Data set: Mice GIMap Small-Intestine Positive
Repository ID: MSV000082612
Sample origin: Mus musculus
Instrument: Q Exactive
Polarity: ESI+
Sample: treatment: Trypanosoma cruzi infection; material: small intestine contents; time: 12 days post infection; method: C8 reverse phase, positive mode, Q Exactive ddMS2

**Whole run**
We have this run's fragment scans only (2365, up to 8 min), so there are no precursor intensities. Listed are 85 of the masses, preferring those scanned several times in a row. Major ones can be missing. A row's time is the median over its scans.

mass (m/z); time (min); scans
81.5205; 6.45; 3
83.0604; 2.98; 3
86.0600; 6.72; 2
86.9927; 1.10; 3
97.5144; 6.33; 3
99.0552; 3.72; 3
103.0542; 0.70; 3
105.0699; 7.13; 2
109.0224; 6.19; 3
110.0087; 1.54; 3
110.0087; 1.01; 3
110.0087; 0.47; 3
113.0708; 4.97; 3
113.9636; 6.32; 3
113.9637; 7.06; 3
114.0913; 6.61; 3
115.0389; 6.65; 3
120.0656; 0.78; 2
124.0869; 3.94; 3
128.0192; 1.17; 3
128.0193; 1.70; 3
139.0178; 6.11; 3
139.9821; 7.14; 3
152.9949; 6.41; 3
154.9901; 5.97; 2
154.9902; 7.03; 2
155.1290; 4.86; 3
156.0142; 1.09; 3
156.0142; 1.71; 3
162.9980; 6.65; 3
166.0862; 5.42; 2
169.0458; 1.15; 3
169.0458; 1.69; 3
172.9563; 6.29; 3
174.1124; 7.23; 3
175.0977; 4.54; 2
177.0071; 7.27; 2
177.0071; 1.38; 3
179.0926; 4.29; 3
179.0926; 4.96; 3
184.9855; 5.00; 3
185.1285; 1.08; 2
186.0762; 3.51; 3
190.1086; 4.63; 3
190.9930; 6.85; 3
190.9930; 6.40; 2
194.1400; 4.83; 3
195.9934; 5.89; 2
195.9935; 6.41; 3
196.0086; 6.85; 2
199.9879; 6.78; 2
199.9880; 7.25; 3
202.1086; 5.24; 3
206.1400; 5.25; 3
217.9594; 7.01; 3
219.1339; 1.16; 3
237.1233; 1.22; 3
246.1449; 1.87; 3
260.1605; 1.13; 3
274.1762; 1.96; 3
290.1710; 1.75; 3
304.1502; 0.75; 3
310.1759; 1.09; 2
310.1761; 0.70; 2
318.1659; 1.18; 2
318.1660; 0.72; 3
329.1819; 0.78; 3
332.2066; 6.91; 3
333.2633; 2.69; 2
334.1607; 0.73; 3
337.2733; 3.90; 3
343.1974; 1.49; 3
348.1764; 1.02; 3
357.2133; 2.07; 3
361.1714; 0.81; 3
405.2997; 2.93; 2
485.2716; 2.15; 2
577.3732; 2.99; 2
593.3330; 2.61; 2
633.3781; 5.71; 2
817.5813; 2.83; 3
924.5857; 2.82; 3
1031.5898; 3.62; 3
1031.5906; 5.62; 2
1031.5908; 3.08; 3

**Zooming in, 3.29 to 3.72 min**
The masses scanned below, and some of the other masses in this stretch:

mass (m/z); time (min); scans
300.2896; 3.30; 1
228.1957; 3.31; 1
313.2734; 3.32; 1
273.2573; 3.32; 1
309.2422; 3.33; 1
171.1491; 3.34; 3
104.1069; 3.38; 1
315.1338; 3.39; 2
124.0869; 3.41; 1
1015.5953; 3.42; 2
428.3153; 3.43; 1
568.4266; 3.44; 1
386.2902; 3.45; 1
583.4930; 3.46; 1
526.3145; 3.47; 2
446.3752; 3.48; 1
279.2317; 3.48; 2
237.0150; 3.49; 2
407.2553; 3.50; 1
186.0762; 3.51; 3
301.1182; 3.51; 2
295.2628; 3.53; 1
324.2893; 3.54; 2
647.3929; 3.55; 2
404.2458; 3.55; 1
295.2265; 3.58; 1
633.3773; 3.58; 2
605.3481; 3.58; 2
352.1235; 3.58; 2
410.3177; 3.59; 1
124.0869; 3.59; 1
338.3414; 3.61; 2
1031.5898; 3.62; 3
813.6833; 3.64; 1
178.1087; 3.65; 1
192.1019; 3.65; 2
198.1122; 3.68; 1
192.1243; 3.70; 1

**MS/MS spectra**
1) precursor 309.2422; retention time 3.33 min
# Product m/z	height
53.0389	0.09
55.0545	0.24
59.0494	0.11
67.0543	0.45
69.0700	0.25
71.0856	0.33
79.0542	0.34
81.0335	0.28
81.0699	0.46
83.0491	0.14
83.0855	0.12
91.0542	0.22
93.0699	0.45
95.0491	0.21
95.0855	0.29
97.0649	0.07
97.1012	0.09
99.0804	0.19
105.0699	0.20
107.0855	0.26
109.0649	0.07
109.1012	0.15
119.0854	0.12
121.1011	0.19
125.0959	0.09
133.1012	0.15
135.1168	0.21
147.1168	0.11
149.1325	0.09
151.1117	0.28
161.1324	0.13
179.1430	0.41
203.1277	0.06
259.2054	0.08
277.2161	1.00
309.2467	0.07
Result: Tentatively the lipid FA 18:3;O methyl ester (C19H32O3, [M+H]+).
Peak formulas, by exact mass:
- 277.2161 = C18H29O2+ (loss of CH4O)
- 259.2054 = C18H27O+
- 179.1430 = C12H19O+ (loss of C7H14O2)
- 161.1324 = C12H17+ (loss of C7H16O3)
- 151.1117 = C10H15O+ (loss of C9H18O2)
- 149.1325 = C11H17+ (loss of C8H16O3)
- 147.1168 = C11H15+ (loss of C8H18O3)
- 135.1168 = C10H15+ (loss of C9H18O3)
- 133.1012 = C10H13+ (loss of C9H20O3)
- 125.0959 = C8H13O+ (loss of C11H20O2)
- 121.1011 = C9H13+ (loss of C10H20O3)
- 119.0854 = C9H11+ (loss of C10H22O3)
- 109.1012 = C8H13+
- 109.0649 = C7H9O+
- 107.0855 = C8H11+
- 105.0699 = C8H9+
- 99.0804 = C6H11O+
- 97.1012 = C7H13+
- 97.0649 = C6H9O+
- 95.0855 = C7H11+
- 95.0491 = C6H7O+
- 93.0699 = C7H9+
- 91.0542 = C7H7+
- 83.0855 = C6H11+
- 83.0491 = C5H7O+
- 81.0699 = C6H9+
- 81.0335 = C5H5O+
- 79.0542 = C6H7+
- 71.0856 = C5H11+
- 69.0700 = C5H9+
- 67.0543 = C5H7+
- 59.0494 = C3H7O+
- 55.0545 = C4H7+
- 53.0389 = C4H5+

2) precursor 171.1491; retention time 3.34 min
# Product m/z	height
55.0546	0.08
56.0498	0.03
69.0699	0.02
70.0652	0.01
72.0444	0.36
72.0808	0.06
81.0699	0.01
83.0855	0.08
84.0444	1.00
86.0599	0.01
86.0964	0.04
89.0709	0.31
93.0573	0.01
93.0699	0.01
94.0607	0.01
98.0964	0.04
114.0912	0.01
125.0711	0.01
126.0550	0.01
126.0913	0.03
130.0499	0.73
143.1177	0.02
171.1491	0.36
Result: Ion C9H19N2O+, likely [M+H]+ of C9H18N2O; structure open.
Peak formulas, by exact mass:
- 171.1491 = precursor
- 89.0709 = C3H9N2O+ (loss of C6H10)
- 84.0444 = C4H6NO+ (loss of C5H13N)
- 83.0855 = C6H11+ (loss of C3H8N2O)
- 72.0808 = C4H10N+ (loss of C5H9NO)
- 72.0444 = C3H6NO+ (loss of C6H13N)
- 55.0546 = C4H7+ (loss of C5H12N2O)

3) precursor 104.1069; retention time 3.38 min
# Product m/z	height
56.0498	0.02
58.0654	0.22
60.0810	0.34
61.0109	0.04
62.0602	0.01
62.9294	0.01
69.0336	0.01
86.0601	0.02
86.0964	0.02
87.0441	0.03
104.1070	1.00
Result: [M]+ of C5H14NO; a weak lead is Choline, C[N+](C)(C)CCO or something close to it. Class: Organonitrogen compounds.
Chance of each structure for C5H14NO [M]+:
- Choline, C[N+](C)(C)CCO: 47%
- something else: 53%
Peak formulas, by exact mass:
- 104.1070 = precursor
- 86.0964 = C5H12N+ (loss of H2O)
- 60.0810 = C3H10N+ (loss of C2H4O)
- 58.0654 = C3H8N+ (loss of C2H6O)
- 56.0498 = C3H6N+

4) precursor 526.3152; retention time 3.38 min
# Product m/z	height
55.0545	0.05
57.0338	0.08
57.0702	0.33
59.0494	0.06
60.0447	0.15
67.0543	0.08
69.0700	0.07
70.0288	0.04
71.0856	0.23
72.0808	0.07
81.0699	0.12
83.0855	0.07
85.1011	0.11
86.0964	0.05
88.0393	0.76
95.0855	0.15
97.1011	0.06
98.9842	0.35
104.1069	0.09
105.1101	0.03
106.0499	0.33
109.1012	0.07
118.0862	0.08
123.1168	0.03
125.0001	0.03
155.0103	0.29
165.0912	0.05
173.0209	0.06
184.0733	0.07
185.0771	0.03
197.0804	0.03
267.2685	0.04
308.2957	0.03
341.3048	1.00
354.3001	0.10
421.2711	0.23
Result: Tentatively the lipid LPS 18:0 (C24H48NO9P, [M+H]+).
Peak formulas, by exact mass:
- 421.2711 = C21H42O6P+ (loss of C3H7NO3)
- 354.3001 = C21H40NO3+ (loss of C3H9O6P)
- 341.3048 = C21H41O3+ (loss of C3H8NO6P)
- 184.0733 = C5H15NO4P+
- 173.0209 = C3H10O6P+
- 165.0912 = C10H13O2+
- 155.0103 = C3H8O5P+
- 118.0862 = C5H12NO2+
- 109.1012 = C8H13+
- 106.0499 = C3H8NO3+
- 104.1069 = C5H14NO+
- 98.9842 = H4O4P+
- 97.1011 = C7H13+
- 95.0855 = C7H11+
- 88.0393 = C3H6NO2+
- 86.0964 = C5H12N+
- 85.1011 = C6H13+
- 83.0855 = C6H11+
- 81.0699 = C6H9+
- 72.0808 = C4H10N+
- 71.0856 = C5H11+
- 70.0288 = C3H4NO+
- 69.0700 = C5H9+
- 67.0543 = C5H7+
- 60.0447 = C2H6NO+
- 59.0494 = C3H7O+
- 57.0702 = C4H9+
- 57.0338 = C3H5O+
- 55.0545 = C4H7+

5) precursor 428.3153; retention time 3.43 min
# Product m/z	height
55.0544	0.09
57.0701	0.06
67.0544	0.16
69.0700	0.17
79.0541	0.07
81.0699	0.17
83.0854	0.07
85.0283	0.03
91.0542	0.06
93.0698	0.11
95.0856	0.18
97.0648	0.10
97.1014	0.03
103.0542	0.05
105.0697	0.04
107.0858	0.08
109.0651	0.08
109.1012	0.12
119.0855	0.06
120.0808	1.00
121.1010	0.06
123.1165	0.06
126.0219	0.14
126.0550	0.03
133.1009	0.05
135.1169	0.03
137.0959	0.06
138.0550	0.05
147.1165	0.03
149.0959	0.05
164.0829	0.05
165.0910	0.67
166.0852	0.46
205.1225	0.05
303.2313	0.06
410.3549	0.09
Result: Tentatively the lipid FA 18:2 amide of phenylalanine (C27H41NO3, [M+H]+).
Peak formulas, by exact mass:
- 303.2313 = C20H31O2+ (loss of C7H11NO)
- 205.1225 = C13H17O2+
- 165.0910 = C10H13O2+
- 149.0959 = C10H13O+
- 138.0550 = C7H8NO2+
- 137.0959 = C9H13O+
- 133.1009 = C10H13+
- 123.1165 = C9H15+
- 121.1010 = C9H13+
- 120.0808 = C8H10N+
- 119.0855 = C9H11+
- 109.1012 = C8H13+
- 109.0651 = C7H9O+
- 107.0858 = C8H11+
- 103.0542 = C8H7+
- 97.0648 = C6H9O+
- 95.0856 = C7H11+
- 93.0698 = C7H9+
- 91.0542 = C7H7+
- 83.0854 = C6H11+
- 81.0699 = C6H9+
- 79.0541 = C6H7+
- 69.0700 = C5H9+
- 67.0544 = C5H7+
- 57.0701 = C4H9+
- 55.0544 = C4H7+

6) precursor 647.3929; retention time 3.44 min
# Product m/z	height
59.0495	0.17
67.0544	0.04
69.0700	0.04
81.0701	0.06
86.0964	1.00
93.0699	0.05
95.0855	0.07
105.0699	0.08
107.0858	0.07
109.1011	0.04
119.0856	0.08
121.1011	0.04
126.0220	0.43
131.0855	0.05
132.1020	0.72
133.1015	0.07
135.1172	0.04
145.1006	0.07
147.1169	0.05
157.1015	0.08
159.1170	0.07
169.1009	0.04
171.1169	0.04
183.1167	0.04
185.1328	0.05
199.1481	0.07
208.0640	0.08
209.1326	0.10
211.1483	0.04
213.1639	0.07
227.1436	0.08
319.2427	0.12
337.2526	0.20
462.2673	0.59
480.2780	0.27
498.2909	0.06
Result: Fragments with one fitting formula: 159.1170 C12H15+, 157.1015 C12H13+, 147.1169 C11H15+, 133.1015 C10H13+, 132.1020 C6H14NO2+, 131.0855 C10H11+, 119.0856 C9H11+, 107.0858 C8H11+, 105.0699 C8H9+, 95.0855 C7H11+, 93.0699 C7H9+, 86.0964 C5H12N+, 81.0701 C6H9+, 59.0495 C3H7O+. Commonly read as 86.0964 (leucine or isoleucine immonium), though other structures fit. No confident formula. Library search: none.

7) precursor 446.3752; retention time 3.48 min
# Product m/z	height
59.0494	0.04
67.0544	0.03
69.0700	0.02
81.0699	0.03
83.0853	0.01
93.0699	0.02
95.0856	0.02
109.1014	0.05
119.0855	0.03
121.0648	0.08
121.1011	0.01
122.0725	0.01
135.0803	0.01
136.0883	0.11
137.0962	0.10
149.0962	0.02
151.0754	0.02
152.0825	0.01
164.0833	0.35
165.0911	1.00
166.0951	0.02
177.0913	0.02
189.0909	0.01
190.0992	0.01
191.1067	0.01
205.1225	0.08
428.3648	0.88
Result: Mass differences fit H2O to 428.3648. Ranked ion formulas (unconfirmed): C27H48N3O2+, score 0.55. Top candidate: [M+H]+ of C27H47N3O2. Under C27H48N3O2+: peaks explained: 428.3648 C27H46N3O+, 205.1225 C13H17O2+, 165.0911 C10H13O2+, 137.0962 C9H13O+, 121.0648 C8H9O+, 109.1014 C8H13+. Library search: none.

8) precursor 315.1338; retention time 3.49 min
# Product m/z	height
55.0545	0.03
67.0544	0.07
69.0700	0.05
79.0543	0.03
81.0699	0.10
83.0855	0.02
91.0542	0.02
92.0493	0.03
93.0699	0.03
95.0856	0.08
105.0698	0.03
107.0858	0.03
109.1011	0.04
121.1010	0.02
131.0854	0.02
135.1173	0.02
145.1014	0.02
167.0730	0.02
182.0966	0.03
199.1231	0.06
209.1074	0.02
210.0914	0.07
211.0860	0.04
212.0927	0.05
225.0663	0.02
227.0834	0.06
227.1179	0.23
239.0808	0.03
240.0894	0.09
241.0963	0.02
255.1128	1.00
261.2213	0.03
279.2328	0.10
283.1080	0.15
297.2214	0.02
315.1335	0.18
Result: Ion C17H19N2O4+, likely [M+H]+ of C17H18N2O4; structure open.
Peak formulas, by exact mass:
- 315.1335 = precursor
- 283.1080 = C16H15N2O3+ (loss of CH4O)
- 255.1128 = C15H15N2O2+ (loss of C2H4O2)
- 227.1179 = C14H15N2O+ (loss of C3H4O3)
- 212.0927 = C10H14NO4+ (loss of C7H5N)
- 210.0914 = C14H12NO+ (loss of C3H7NO3)
- 199.1231 = C13H15N2+ (loss of C4H4O4)
- 109.1011 = C8H13+
- 95.0856 = C7H11+
- 81.0699 = C6H9+
- 69.0700 = C5H9+
- 67.0544 = C5H7+

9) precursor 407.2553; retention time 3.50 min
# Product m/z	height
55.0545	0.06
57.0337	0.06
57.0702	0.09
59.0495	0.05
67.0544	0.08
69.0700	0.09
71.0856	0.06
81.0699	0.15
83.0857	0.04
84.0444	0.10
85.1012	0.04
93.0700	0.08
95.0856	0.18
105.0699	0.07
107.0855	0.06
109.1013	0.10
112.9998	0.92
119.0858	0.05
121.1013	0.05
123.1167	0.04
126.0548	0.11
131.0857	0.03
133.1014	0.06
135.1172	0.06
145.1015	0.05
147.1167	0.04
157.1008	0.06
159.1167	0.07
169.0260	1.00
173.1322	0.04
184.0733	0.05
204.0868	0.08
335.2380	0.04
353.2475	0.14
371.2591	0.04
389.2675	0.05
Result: Ion formula probably C20H40O6P+. May be an in-source fragment.
Peak formulas, by exact mass:
- 169.0260 = C4H10O5P+
- 159.1167 = C12H15+
- 157.1008 = C12H13+
- 147.1167 = C11H15+
- 145.1015 = C11H13+
- 135.1172 = C10H15+
- 133.1014 = C10H13+
- 121.1013 = C9H13+
- 119.0858 = C9H11+
- 112.9998 = CH6O4P+
- 109.1013 = C8H13+
- 107.0855 = C8H11+
- 105.0699 = C8H9+
- 95.0856 = C7H11+
- 93.0700 = C7H9+
- 81.0699 = C6H9+
- 71.0856 = C5H11+
- 69.0700 = C5H9+
- 67.0544 = C5H7+
- 59.0495 = C3H7O+
- 57.0702 = C4H9+
- 57.0337 = C3H5O+
- 55.0545 = C4H7+

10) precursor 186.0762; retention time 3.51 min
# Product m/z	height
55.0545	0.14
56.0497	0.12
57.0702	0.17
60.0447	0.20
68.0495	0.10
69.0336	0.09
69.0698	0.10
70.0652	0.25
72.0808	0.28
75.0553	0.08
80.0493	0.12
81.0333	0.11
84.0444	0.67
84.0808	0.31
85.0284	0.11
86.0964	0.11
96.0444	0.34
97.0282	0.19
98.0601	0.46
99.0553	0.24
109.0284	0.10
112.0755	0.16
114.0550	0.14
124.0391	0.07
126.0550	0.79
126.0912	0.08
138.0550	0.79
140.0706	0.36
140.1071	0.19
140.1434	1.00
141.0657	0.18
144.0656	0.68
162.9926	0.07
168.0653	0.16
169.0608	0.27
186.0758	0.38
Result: Ion C8H12NO4+, likely [M+H-2H2O]+ of C8H15NO6; structure open.
Chance of each structure:
- N-acetylglucosamine, CC(=O)NC1C(O)OC(CO)C(O)C1O as [M+H-2H2O]+: 23%
- N-Acetyl-D-Mannosamine, CC(=O)NC(C=O)C(O)C(O)C(O)CO as [M+H-2H2O]+: 18%
- CC(=O)NC1C2OCC(O2)C(O)C1O as [M+H-H2O]+: 6%
- 2-Acetamidoglucal, CC(=O)NC1=COC(CO)C(O)C1O as [M+H-H2O]+: 3%
- something else: 50%
Peak formulas, by exact mass:
- 186.0758 = precursor
- 168.0653 = C8H10NO3+ (loss of H2O)
- 144.0656 = C6H10NO3+ (loss of C2H2O)
- 140.0706 = C7H10NO2+ (loss of CH2O2)
- 138.0550 = C7H8NO2+ (loss of CH4O2)
- 126.0550 = C6H8NO2+ (loss of C2H4O2)
- 124.0391 = C6H6NO2+ (loss of C2H6O2)
- 114.0550 = C5H8NO2+ (loss of C3H4O2)
- 112.0755 = C6H10NO+ (loss of C2H2O3)
- 109.0284 = C6H5O2+ (loss of C2H7NO2)
- 98.0601 = C5H8NO+ (loss of C3H4O3)
- 97.0282 = C5H5O2+ (loss of C3H7NO2)
- 96.0444 = C5H6NO+ (loss of C3H6O3)
- 86.0964 = C5H12N+ (loss of C3O4)
- 85.0284 = C4H5O2+ (loss of C4H7NO2)
- 84.0808 = C5H10N+ (loss of C3H2O4)
- 84.0444 = C4H6NO+ (loss of C4H6O3)
- 81.0333 = C5H5O+ (loss of C3H7NO3)
- 80.0493 = C5H6N+ (loss of C3H6O4)
- 72.0808 = C4H10N+ (loss of C4H2O4)
- 70.0652 = C4H8N+ (loss of C4H4O4)
- 69.0698 = C5H9+ (loss of C3H3NO4)
- 69.0336 = C4H5O+ (loss of C4H7NO3)
- 68.0495 = C4H6N+ (loss of C4H6O4)
- 60.0447 = C2H6NO+ (loss of C6H6O3)
- 57.0702 = C4H9+ (loss of C4H3NO4)
- 56.0497 = C3H6N+ (loss of C5H6O4)
- 55.0545 = C4H7+ (loss of C4H5NO4)

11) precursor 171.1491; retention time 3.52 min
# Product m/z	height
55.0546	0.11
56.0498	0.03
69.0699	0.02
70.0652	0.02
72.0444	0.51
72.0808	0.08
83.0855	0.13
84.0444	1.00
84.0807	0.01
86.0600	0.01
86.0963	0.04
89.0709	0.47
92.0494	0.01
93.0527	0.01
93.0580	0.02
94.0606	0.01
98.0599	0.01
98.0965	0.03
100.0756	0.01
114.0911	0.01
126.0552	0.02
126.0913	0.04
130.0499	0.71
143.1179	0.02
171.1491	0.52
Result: Ion formula probably C9H19N2O+.
Peak formulas, by exact mass:
- 171.1491 = precursor
- 89.0709 = C3H9N2O+ (loss of C6H10)
- 86.0963 = C5H12N+ (loss of C4H7NO)
- 84.0444 = C4H6NO+ (loss of C5H13N)
- 83.0855 = C6H11+ (loss of C3H8N2O)
- 72.0808 = C4H10N+ (loss of C5H9NO)
- 72.0444 = C3H6NO+ (loss of C6H13N)
- 55.0546 = C4H7+ (loss of C5H12N2O)

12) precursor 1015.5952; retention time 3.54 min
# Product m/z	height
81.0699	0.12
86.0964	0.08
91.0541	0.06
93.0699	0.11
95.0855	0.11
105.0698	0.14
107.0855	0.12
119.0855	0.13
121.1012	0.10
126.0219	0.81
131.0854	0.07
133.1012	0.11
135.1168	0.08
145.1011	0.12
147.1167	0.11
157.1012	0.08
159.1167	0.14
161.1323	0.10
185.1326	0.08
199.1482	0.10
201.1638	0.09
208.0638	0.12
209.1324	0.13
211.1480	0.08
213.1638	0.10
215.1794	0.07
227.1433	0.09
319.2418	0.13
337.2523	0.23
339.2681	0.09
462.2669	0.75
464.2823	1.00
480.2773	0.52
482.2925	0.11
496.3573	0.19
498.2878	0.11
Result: Fragments with one fitting formula: 161.1323 C12H17+, 159.1167 C12H15+, 157.1012 C12H13+, 147.1167 C11H15+, 145.1011 C11H13+, 135.1168 C10H15+, 133.1012 C10H13+, 131.0854 C10H11+, 121.1012 C9H13+, 119.0855 C9H11+, 107.0855 C8H11+, 105.0698 C8H9+, 95.0855 C7H11+, 93.0699 C7H9+, 91.0541 C7H7+, 86.0964 C5H12N+, 81.0699 C6H9+. No confident formula. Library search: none.

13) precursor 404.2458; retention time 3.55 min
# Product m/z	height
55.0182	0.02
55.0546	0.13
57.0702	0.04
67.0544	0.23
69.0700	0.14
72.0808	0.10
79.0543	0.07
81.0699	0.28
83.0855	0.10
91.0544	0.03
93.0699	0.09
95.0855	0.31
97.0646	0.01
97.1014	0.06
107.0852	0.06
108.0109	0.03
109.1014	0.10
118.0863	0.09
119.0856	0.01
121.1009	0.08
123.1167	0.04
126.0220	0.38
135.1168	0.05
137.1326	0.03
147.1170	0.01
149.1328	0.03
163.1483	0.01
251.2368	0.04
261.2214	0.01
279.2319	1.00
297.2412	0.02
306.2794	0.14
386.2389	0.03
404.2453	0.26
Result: Tentatively the lipid FA 18:2;O amide of taurine (C20H37NO5S, [M+H]+).
Peak formulas, by exact mass:
- 404.2453 = precursor
- 306.2794 = C20H36NO+ (loss of H2O4S)
- 279.2319 = C18H31O2+ (loss of C2H7NO3S)
- 251.2368 = C17H31O+ (loss of C3H7NO4S)
- 135.1168 = C10H15+
- 126.0220 = C2H8NO3S+
- 123.1167 = C9H15+
- 121.1009 = C9H13+
- 118.0863 = C5H12NO2+
- 109.1014 = C8H13+
- 107.0852 = C8H11+
- 97.1014 = C7H13+
- 95.0855 = C7H11+
- 93.0699 = C7H9+
- 83.0855 = C6H11+
- 81.0699 = C6H9+
- 79.0543 = C6H7+
- 72.0808 = C4H10N+
- 69.0700 = C5H9+
- 67.0544 = C5H7+
- 55.0546 = C4H7+

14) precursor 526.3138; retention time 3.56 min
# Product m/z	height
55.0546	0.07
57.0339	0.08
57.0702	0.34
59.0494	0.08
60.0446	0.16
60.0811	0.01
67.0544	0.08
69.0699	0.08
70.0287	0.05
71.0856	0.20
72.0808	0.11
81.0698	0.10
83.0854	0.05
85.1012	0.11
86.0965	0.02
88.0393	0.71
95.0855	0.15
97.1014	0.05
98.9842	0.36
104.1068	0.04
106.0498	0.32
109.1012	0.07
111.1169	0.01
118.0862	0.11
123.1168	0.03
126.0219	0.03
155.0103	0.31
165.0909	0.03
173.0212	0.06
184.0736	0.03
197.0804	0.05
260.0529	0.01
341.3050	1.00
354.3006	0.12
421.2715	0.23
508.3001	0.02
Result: Tentatively the lipid LPS 18:0 (C24H48NO9P, [M+H]+).
Peak formulas, by exact mass:
- 421.2715 = C21H42O6P+ (loss of C3H7NO3)
- 354.3006 = C21H40NO3+ (loss of C3H9O6P)
- 341.3050 = C21H41O3+ (loss of C3H8NO6P)
- 197.0804 = C10H13O4+
- 173.0212 = C3H10O6P+
- 155.0103 = C3H8O5P+
- 118.0862 = C5H12NO2+
- 109.1012 = C8H13+
- 106.0498 = C3H8NO3+
- 98.9842 = H4O4P+
- 97.1014 = C7H13+
- 95.0855 = C7H11+
- 88.0393 = C3H6NO2+
- 85.1012 = C6H13+
- 83.0854 = C6H11+
- 81.0698 = C6H9+
- 72.0808 = C4H10N+
- 71.0856 = C5H11+
- 70.0287 = C3H4NO+
- 69.0699 = C5H9+
- 67.0544 = C5H7+
- 60.0446 = C2H6NO+
- 59.0494 = C3H7O+
- 57.0702 = C4H9+
- 57.0339 = C3H5O+
- 55.0546 = C4H7+

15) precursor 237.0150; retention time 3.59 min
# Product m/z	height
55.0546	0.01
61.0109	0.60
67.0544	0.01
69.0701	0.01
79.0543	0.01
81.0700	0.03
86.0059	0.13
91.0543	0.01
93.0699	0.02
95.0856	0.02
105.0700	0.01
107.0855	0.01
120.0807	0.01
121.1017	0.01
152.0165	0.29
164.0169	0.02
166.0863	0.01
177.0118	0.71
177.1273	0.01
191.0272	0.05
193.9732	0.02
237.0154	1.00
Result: [M+H]+ of C10H8N2OS2; best candidate, uncertain: 2-(4,5-dihydro-1,3-thiazol-2-yl)-1,3-benzothiazol-6-ol, Oc1ccc2nc(C3=NCCS3)sc2c1. Class: Benzothiazoles.
Chance of each structure for C10H8N2OS2 [M+H]+:
- 2-(4,5-dihydro-1,3-thiazol-2-yl)-1,3-benzothiazol-6-ol, Oc1ccc2nc(C3=NCCS3)sc2c1: 52%
- 2-(4,5-dihydro-1,3-thiazol-2-yl)-1,2-benzothiazol-3-one, O=c1c2ccccc2sn1C1=NCCS1: 4%
- 2-(4,5-dihydro-1,3-thiazol-2-yl)-1,3-benzothiazol-4-ol, Oc1cccc2sc(C3=NCCS3)nc12: 4%
- something else: 40%
Peak formulas, by exact mass:
- 237.0154 = precursor
- 191.0272 = C9H7N2OS+ (loss of CH2S)
- 177.0118 = C8H5N2OS+ (loss of C2H4S)
- 152.0165 = C7H6NOS+ (loss of C3H3NS)
- 86.0059 = C3H4NS+ (loss of C7H5NOS)
- 61.0109 = C2H5S+ (loss of C8H4N2OS)

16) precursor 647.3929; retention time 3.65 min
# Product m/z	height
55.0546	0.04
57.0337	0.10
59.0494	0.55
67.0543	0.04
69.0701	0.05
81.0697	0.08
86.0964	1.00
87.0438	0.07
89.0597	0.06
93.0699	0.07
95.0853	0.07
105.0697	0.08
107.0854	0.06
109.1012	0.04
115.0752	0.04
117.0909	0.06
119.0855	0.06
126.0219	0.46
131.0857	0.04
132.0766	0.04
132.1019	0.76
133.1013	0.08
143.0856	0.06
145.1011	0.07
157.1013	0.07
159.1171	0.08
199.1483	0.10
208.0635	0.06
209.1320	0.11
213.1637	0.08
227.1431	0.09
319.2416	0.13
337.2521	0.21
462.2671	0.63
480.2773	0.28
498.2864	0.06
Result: Fragments with one fitting formula: 159.1171 C12H15+, 157.1013 C12H13+, 145.1011 C11H13+, 143.0856 C11H11+, 133.1013 C10H13+, 132.1019 C6H14NO2+, 119.0855 C9H11+, 117.0909 C6H13O2+, 107.0854 C8H11+, 105.0697 C8H9+, 95.0853 C7H11+, 93.0699 C7H9+, 89.0597 C4H9O2+, 87.0438 C4H7O2+, 86.0964 C5H12N+, 81.0697 C6H9+, 59.0494 C3H7O+, 57.0337 C3H5O+. Commonly read as 86.0964 (leucine or isoleucine immonium), though other structures fit. No confident formula. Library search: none.

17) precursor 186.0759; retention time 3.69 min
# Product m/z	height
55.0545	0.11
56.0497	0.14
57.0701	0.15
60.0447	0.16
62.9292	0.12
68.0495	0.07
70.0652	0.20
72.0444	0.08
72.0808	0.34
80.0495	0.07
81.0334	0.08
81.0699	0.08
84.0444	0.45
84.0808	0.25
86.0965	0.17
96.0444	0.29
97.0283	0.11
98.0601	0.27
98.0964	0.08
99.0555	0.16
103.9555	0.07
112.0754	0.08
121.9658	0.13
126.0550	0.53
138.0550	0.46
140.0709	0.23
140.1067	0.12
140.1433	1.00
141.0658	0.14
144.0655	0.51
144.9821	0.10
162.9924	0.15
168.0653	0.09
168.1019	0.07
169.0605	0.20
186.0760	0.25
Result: Composition C8H12NO4+; not identified further.
Chance of each structure:
- CC(=O)NC1C2OCC(O2)C(O)C1O as [M+H-H2O]+: 8%
- N-Acetyl-D-Mannosamine, CC(=O)NC(C=O)C(O)C(O)C(O)CO as [M+H-2H2O]+: 3%
- something else: 89%
Peak formulas, by exact mass:
- 186.0760 = precursor
- 168.0653 = C8H10NO3+ (loss of H2O)
- 144.0655 = C6H10NO3+ (loss of C2H2O)
- 140.0709 = C7H10NO2+ (loss of CH2O2)
- 138.0550 = C7H8NO2+ (loss of CH4O2)
- 126.0550 = C6H8NO2+ (loss of C2H4O2)
- 112.0754 = C6H10NO+ (loss of C2H2O3)
- 98.0964 = C6H12N+ (loss of C2O4)
- 98.0601 = C5H8NO+ (loss of C3H4O3)
- 97.0283 = C5H5O2+ (loss of C3H7NO2)
- 96.0444 = C5H6NO+ (loss of C3H6O3)
- 86.0965 = C5H12N+ (loss of C3O4)
- 84.0808 = C5H10N+ (loss of C3H2O4)
- 84.0444 = C4H6NO+ (loss of C4H6O3)
- 81.0699 = C6H9+ (loss of C2H3NO4)
- 81.0334 = C5H5O+ (loss of C3H7NO3)
- 80.0495 = C5H6N+ (loss of C3H6O4)
- 72.0808 = C4H10N+ (loss of C4H2O4)
- 72.0444 = C3H6NO+ (loss of C5H6O3)
- 70.0652 = C4H8N+ (loss of C4H4O4)
- 68.0495 = C4H6N+ (loss of C4H6O4)
- 60.0447 = C2H6NO+ (loss of C6H6O3)
- 57.0701 = C4H9+ (loss of C4H3NO4)
- 56.0497 = C3H6N+ (loss of C5H6O4)
- 55.0545 = C4H7+ (loss of C4H5NO4)

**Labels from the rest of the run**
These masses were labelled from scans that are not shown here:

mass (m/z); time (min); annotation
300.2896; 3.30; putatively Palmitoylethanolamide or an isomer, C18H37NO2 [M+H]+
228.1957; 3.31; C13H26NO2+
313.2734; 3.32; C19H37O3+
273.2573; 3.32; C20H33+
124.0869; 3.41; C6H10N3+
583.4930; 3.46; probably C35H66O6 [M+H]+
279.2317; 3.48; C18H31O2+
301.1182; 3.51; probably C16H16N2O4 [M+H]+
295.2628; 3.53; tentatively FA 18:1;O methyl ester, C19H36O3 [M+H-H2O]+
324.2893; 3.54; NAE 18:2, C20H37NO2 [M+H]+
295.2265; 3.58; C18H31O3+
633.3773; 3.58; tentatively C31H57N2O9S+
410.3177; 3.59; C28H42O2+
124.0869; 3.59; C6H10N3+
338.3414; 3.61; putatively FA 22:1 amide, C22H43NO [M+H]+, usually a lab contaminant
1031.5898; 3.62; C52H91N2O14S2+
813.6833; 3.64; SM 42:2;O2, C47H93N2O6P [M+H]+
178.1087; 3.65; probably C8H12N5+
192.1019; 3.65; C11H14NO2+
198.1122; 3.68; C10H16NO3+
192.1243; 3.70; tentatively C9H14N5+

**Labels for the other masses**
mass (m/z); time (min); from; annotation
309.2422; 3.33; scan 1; tentatively FA 18:3;O methyl ester, C19H32O3 [M+H]+
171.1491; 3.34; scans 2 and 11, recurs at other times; probably C9H18N2O [M+H]+ (perhaps background, or a peak's tail)
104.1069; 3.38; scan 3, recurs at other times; tentatively Choline or an isomer, C5H14NO [M]+ (perhaps background, or a peak's tail)
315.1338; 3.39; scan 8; probably C17H18N2O4 [M+H]+
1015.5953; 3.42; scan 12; unknown
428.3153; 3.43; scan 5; tentatively FA 18:2 amide of phenylalanine, C27H41NO3 [M+H]+
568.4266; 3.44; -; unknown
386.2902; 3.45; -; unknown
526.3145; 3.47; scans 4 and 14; tentatively LPS 18:0, C24H48NO9P [M+H]+
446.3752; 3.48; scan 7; unknown
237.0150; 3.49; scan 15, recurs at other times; tentatively 2-(4,5-dihydro-1,3-thiazol-2-yl)-1,3-benzothiazol-6-ol, C10H8N2OS2 [M+H]+ (perhaps background, or a peak's tail)
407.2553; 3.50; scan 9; tentatively C20H40O6P+
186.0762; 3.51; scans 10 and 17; probably C8H15NO6 [M+H-2H2O]+
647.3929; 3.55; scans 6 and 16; unknown
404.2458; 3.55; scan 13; tentatively FA 18:2;O amide of taurine, C20H37NO5S [M+H]+
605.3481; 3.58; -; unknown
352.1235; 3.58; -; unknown